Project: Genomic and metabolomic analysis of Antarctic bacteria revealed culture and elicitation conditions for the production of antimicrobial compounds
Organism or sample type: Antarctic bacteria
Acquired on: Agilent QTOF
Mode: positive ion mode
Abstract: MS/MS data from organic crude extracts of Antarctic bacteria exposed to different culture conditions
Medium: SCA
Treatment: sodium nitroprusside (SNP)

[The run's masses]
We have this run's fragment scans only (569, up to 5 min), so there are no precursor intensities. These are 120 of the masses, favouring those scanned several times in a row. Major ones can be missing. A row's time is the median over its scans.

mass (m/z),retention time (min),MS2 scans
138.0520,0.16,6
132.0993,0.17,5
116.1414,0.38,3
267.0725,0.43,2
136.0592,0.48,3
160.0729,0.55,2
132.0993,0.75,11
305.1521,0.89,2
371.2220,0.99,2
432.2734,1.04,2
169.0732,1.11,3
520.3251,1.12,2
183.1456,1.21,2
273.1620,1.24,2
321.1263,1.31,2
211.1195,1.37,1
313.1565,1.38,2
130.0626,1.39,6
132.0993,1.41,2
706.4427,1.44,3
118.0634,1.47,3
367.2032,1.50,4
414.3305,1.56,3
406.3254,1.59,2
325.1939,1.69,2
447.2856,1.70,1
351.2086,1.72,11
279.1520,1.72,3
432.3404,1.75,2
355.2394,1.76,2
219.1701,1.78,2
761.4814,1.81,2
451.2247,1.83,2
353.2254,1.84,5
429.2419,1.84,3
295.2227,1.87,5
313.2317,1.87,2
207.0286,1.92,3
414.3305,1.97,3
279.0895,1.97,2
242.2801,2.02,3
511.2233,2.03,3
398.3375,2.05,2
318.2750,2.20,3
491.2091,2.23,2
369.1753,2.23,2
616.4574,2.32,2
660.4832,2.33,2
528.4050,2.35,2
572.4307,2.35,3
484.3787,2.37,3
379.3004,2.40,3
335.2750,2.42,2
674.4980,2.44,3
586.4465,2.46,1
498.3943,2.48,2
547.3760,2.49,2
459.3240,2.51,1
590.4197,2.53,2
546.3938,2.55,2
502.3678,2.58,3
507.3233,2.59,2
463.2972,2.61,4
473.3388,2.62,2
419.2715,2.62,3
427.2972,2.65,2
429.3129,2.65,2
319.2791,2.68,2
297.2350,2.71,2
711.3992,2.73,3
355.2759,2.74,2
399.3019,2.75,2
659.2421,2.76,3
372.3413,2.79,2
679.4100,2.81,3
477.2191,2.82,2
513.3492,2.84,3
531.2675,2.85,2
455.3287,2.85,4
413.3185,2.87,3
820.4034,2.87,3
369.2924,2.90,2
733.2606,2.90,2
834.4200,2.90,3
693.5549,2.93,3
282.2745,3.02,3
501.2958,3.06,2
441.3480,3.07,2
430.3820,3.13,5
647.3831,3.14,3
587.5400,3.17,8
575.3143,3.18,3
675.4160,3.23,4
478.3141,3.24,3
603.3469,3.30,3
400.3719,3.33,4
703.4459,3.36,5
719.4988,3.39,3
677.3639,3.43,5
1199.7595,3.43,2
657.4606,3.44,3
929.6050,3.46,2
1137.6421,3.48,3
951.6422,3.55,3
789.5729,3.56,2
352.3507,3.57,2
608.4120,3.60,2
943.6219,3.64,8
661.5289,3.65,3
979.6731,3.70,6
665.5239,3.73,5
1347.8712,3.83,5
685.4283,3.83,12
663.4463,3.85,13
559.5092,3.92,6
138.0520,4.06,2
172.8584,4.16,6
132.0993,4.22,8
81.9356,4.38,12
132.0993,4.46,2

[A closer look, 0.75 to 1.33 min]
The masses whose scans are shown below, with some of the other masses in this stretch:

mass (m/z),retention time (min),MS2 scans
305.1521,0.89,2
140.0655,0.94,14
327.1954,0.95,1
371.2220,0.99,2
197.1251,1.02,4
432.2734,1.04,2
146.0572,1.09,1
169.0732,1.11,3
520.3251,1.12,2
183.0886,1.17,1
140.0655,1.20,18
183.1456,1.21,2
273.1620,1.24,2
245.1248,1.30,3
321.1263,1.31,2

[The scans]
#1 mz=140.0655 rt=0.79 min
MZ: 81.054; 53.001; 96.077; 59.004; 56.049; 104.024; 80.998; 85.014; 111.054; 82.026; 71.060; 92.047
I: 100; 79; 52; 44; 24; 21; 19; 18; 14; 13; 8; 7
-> Low-mass fragments fit 71.060 C3H7N2+.

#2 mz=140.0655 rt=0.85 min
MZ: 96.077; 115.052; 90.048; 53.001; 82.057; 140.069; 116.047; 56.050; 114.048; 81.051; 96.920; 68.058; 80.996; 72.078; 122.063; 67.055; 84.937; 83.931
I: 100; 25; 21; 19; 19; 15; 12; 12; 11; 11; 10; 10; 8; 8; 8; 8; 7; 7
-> Low-mass fragments fit 67.055 C5H7+.

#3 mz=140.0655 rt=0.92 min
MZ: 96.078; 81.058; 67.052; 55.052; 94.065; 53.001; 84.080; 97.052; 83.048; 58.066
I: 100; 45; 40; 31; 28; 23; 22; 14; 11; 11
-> Low-mass fragments fit 84.080 C5H10N+, 55.052 C4H7+.

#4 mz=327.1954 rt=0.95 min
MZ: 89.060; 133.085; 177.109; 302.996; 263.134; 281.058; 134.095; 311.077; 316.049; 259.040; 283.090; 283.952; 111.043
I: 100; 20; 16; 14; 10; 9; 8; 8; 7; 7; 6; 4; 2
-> Best ion formula, uncertain: C18H31O3S+. A better scan would help confirm this. Estimated probability 0.73.

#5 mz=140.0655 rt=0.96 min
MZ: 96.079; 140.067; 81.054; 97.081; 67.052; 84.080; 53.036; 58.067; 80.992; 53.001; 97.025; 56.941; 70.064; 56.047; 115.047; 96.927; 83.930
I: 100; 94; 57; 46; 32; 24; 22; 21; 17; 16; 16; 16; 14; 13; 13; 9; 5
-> Neutral losses: C3H9N to 80.992. Low-mass fragments fit 84.080 C5H10N+, 70.064 C4H8N+.

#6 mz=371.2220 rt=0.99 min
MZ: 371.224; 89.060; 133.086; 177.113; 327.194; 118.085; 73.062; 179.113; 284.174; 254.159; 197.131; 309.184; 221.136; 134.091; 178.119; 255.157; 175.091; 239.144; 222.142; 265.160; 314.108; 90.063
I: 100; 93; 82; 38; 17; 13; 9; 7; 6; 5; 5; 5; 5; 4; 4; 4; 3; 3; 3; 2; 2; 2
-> Likely Octaethylene glycol, OCCOCCOCCOCCOCCOCCOCCOCCO (C16H34O9, [M+H]+). Estimated probability 0.83. Class: Organooxygen compounds.
Ranked candidates for C16H34O9 [M+H]+: Octaethylene glycol, OCCOCCOCCOCCOCCOCCOCCOCCO, p=0.83; none of these, p=0.17
Peaks: m/z 371.224 C16H35O9+ precursor; m/z 255.157 C14H23O4+; m/z 221.136 C10H21O5+ from *CCOCCOCCOCCOCCO; m/z 197.131 C15H17+; m/z 177.113 C8H17O4+ from *CCOCCOCCOCCO; m/z 133.086 C6H13O3+ from *CCOCCOCCO; m/z 89.060 C4H9O2+ from *CCOCCO

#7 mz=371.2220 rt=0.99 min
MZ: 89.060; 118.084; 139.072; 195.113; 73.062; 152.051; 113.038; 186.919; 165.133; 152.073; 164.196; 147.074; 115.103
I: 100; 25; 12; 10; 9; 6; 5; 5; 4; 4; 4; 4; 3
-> Likely Octaethylene glycol, OCCOCCOCCOCCOCCOCCOCCOCCO (C16H34O9, [M+H]+). A better scan would help confirm this. Estimated probability 0.79.
Ranked candidates for C16H34O9 [M+H]+: Octaethylene glycol, OCCOCCOCCOCCOCCOCCOCCOCCO, p=0.79; none of these, p=0.21
Peaks: m/z 113.038 C9H5+; m/z 89.060 C4H9O2+ from *CCOCCO

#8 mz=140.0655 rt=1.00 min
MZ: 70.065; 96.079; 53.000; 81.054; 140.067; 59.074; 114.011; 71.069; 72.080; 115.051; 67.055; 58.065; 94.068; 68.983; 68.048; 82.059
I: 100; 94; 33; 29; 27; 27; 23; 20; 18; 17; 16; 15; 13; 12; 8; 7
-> Low-mass fragments fit 72.080 C4H10N+, 67.055 C5H7+.

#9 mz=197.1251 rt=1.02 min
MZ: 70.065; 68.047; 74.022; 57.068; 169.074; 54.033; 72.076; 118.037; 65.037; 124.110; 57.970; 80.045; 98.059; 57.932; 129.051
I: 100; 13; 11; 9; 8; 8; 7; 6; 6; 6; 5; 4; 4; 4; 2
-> Low-mass fragments fit 74.022 C2H4NO2+, 70.065 C4H8N+.

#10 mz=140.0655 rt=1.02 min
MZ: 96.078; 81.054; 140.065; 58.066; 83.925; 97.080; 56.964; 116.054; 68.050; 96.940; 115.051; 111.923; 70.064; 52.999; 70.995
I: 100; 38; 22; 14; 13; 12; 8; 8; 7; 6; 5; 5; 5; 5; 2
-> Best ion formula, uncertain: C5H11NNaO2+. Estimated probability 0.69.
Peaks: m/z 96.078 C4H11NNa+ (loss of CO2); m/z 70.064 C4H8N+ (loss of CH3NaO2); m/z 68.050 C4H6N+; m/z 58.066 C3H8N+ (loss of C2H3NaO2); m/z 52.999 CH2NaO+ (loss of C4H9NO)

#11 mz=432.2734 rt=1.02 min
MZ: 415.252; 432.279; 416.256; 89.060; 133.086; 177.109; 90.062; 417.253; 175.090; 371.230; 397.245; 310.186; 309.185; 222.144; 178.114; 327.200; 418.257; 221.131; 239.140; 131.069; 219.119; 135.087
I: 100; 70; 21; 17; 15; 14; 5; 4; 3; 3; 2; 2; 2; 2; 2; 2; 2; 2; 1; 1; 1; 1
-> Likely Nonaethylene glycol, OCCOCCOCCOCCOCCOCCOCCOCCOCCO (C18H38O10, [M+NH4]+). Estimated probability 0.86. Class: Organooxygen compounds.
Ranked candidates for C18H38O10 [M+NH4]+: Nonaethylene glycol, OCCOCCOCCOCCOCCOCCOCCOCCOCCO, p=0.86; none of these, p=0.14
Peaks: m/z 432.279 C18H42NO10+ precursor; m/z 415.252 C18H39O10+ (loss of NH3); m/z 133.086 C6H13O3+ from *CCOCCOCCO; m/z 89.060 C4H9O2+ from *CCOCCO

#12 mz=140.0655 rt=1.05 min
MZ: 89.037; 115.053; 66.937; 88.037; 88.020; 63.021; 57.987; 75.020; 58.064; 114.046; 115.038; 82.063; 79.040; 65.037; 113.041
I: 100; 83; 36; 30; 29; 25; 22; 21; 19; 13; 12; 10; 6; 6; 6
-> Low-mass fragments fit 88.037 C3H6NO2+, 58.064 C3H8N+.

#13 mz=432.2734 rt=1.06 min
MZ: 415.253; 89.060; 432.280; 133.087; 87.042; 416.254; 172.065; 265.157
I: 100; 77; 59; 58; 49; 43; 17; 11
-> Likely Nonaethylene glycol, OCCOCCOCCOCCOCCOCCOCCOCCOCCO (C18H38O10, [M+NH4]+). Estimated probability 0.73. Class: Organooxygen compounds.
Ranked candidates for C18H38O10 [M+NH4]+: Nonaethylene glycol, OCCOCCOCCOCCOCCOCCOCCOCCOCCO, p=0.73; none of these, p=0.27
Peaks: m/z 432.280 C18H42NO10+ precursor; m/z 415.253 C18H39O10+ (loss of NH3); m/z 133.087 C6H13O3+ from *CCOCCOCCO; m/z 89.060 C4H9O2+ from *CCOCCO

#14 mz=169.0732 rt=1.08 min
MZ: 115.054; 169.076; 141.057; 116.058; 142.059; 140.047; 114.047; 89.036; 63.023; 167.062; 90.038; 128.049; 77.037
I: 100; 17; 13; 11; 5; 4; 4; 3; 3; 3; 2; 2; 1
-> [M+H]+ of C11H8N2; best candidate, uncertain: Norharman, c1ccc2c(c1)[nH]c1cnccc12. Estimated probability 0.59. Class: Indoles and derivatives.
Ranked candidates for C11H8N2 [M+H]+: Norharman, c1ccc2c(c1)[nH]c1cnccc12, p=0.59; 5-Carboline, c1ccc2c(c1)[nH]c1ccncc12, p=0.05; none of these, p=0.36
Peaks: m/z 169.076 C11H9N2+ precursor; m/z 115.054 C9H7+ (loss of C2H2N2)

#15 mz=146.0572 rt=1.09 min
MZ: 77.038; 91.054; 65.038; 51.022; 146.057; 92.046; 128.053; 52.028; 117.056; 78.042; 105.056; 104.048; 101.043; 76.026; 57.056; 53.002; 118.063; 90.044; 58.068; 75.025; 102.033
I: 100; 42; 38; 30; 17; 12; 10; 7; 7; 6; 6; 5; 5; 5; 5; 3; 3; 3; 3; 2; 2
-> C7H9NNaO+; most likely C7H9NO as [M+Na]+. No structure assigned. A better scan would help confirm this. Estimated probability 0.75.
Ranked candidates for C7H9NO [M+Na]+: 2-Acetyl-1-methylpyrrole, CC(=O)c1cccn1C, p=0.07; o-Anisidine, COc1ccccc1N, p=0.04; 4-Ethyl-1H-pyrrole-2-carbaldehyde, CCc1c[nH]c(C=O)c1, p=0.03; none of these, p=0.86
Peaks: m/z 146.057 C7H9NNaO+ precursor; m/z 104.048 C7H6N+; m/z 92.046 C4H7NNa+ (loss of C3H2O); m/z 91.054 C7H7+ (loss of H2NNaO); m/z 77.038 C6H5+ (loss of CH4NNaO); m/z 65.038 C5H5+ (loss of C2H4NNaO)

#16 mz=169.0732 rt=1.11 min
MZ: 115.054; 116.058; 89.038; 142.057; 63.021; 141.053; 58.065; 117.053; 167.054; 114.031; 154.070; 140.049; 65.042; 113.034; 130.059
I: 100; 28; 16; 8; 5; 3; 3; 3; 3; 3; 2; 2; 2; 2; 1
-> [M+H]+ of C11H8N2; a weak lead is Norharman, c1ccc2c(c1)[nH]c1cnccc12 or something close to it. Estimated probability 0.63. Class: Indoles and derivatives.
Ranked candidates for C11H8N2 [M+H]+: Norharman, c1ccc2c(c1)[nH]c1cnccc12, p=0.38; Carboline, c1ccc2c(c1)[nH]c1ncccc12, p=0.05; none of these, p=0.57
Peaks: m/z 115.054 C9H7+ (loss of C2H2N2); m/z 89.038 C7H5+ (loss of C4H4N2); m/z 63.021 C5H3+

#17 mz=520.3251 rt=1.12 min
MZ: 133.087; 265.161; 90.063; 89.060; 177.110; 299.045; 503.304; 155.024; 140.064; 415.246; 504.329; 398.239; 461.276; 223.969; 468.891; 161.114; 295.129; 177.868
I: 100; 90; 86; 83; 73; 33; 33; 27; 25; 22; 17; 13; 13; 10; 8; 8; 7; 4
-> Likely undecaethylene glycol, OCCOCCOCCOCCOCCOCCOCCOCCOCCOCCOCCO (C22H46O12, [M+NH4]+). Estimated probability 0.85. Class: Organooxygen compounds. A better scan would help confirm this.
Ranked candidates for C22H46O12 [M+NH4]+: undecaethylene glycol, OCCOCCOCCOCCOCCOCCOCCOCCOCCOCCOCCO, p=0.85; none of these, p=0.15
Peaks: m/z 503.304 C22H47O12+ (loss of NH3); m/z 265.161 C12H25O6+ from *CCOCCOCCOCCOCCOCCO; m/z 177.110 C8H17O4+ from *CCOCCOCCOCCO; m/z 133.087 C6H13O3+ from *CCOCCOCCO; m/z 89.060 C4H9O2+ from *CCOCCO

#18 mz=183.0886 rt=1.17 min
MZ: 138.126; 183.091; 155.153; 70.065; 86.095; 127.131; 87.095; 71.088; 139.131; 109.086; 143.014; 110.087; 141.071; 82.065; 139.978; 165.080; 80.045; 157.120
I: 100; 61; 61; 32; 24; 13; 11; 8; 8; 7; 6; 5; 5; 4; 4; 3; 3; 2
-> Low-mass fragments fit 86.095 C5H12N+, 70.065 C4H8N+.

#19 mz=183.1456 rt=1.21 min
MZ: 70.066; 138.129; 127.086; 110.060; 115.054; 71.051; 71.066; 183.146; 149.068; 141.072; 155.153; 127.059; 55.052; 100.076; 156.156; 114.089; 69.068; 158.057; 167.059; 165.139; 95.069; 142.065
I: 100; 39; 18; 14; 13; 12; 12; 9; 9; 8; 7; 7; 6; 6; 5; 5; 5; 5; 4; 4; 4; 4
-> Unknown.

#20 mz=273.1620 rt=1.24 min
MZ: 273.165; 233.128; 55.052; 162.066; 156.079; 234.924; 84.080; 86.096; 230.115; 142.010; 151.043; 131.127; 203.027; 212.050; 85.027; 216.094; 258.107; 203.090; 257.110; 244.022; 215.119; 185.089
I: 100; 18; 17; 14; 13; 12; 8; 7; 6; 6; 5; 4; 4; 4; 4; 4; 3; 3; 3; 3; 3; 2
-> Low-mass fragments fit 86.096 C5H12N+, 84.080 C5H10N+.

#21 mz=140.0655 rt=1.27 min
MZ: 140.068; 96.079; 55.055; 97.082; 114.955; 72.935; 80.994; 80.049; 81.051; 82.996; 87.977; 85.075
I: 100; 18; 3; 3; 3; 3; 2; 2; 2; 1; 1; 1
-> Best ion formula, uncertain: C5H11NNaO2+. Estimated probability 0.69.
Peaks: m/z 140.068 C5H11NNaO2+ precursor; m/z 96.079 C4H11NNa+ (loss of CO2); m/z 80.994 C2H2NaO2+ (loss of C3H9N); m/z 80.049 C5H6N+; m/z 55.055 C4H7+ (loss of CH4NNaO2)

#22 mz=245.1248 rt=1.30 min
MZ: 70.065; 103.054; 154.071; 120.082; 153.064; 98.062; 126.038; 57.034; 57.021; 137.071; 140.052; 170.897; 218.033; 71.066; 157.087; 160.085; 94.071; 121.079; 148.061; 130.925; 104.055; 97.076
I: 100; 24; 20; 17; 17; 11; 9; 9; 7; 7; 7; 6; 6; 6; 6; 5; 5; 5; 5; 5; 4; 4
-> C14H17N2O2+; most likely C14H16N2O2 as [M+H]+. No structure assigned. A better scan would help confirm this. Estimated probability 0.83.
Ranked candidates: cyclo(L-Phe-D-Pro), O=C1NC(Cc2ccccc2)C(=O)N2CCCC12 as [M+H]+, p=0.24; Prolylyphenylalanine, O=C(O)C(Cc1ccccc1)NC(=O)C1CCCN1 as [M+H-H2O]+, p=0.04; none of these, p=0.72
Peaks: m/z 153.064 C7H9N2O2+ (loss of C7H8); m/z 137.071 C7H9N2O+; m/z 103.054 C8H7+; m/z 97.076 C5H9N2+; m/z 70.065 C4H8N+; m/z 57.034 C3H5O+

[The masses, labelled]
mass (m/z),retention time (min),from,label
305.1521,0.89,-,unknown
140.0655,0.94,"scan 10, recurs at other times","tentatively C5H11NNaO2+ (perhaps background, or a peak's tail)"
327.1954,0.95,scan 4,tentatively C18H31O3S+
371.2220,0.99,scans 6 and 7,"likely Octaethylene glycol, C16H34O9 [M+H]+, usually a lab contaminant"
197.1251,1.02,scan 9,unknown
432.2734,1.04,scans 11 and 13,"likely Nonaethylene glycol, C18H38O10 [M+NH4]+, usually a lab contaminant"
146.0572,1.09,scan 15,probably C7H9NO [M+Na]+
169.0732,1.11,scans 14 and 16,"tentatively Norharman, C11H8N2 [M+H]+"
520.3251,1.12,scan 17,"likely undecaethylene glycol, C22H46O12 [M+NH4]+, usually a lab contaminant"
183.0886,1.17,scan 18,unknown
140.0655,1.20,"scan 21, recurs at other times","tentatively C5H11NNaO2+ (perhaps background, or a peak's tail)"
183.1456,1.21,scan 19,unknown
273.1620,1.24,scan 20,unknown
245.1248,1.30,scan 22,probably C14H16N2O2 [M+H]+
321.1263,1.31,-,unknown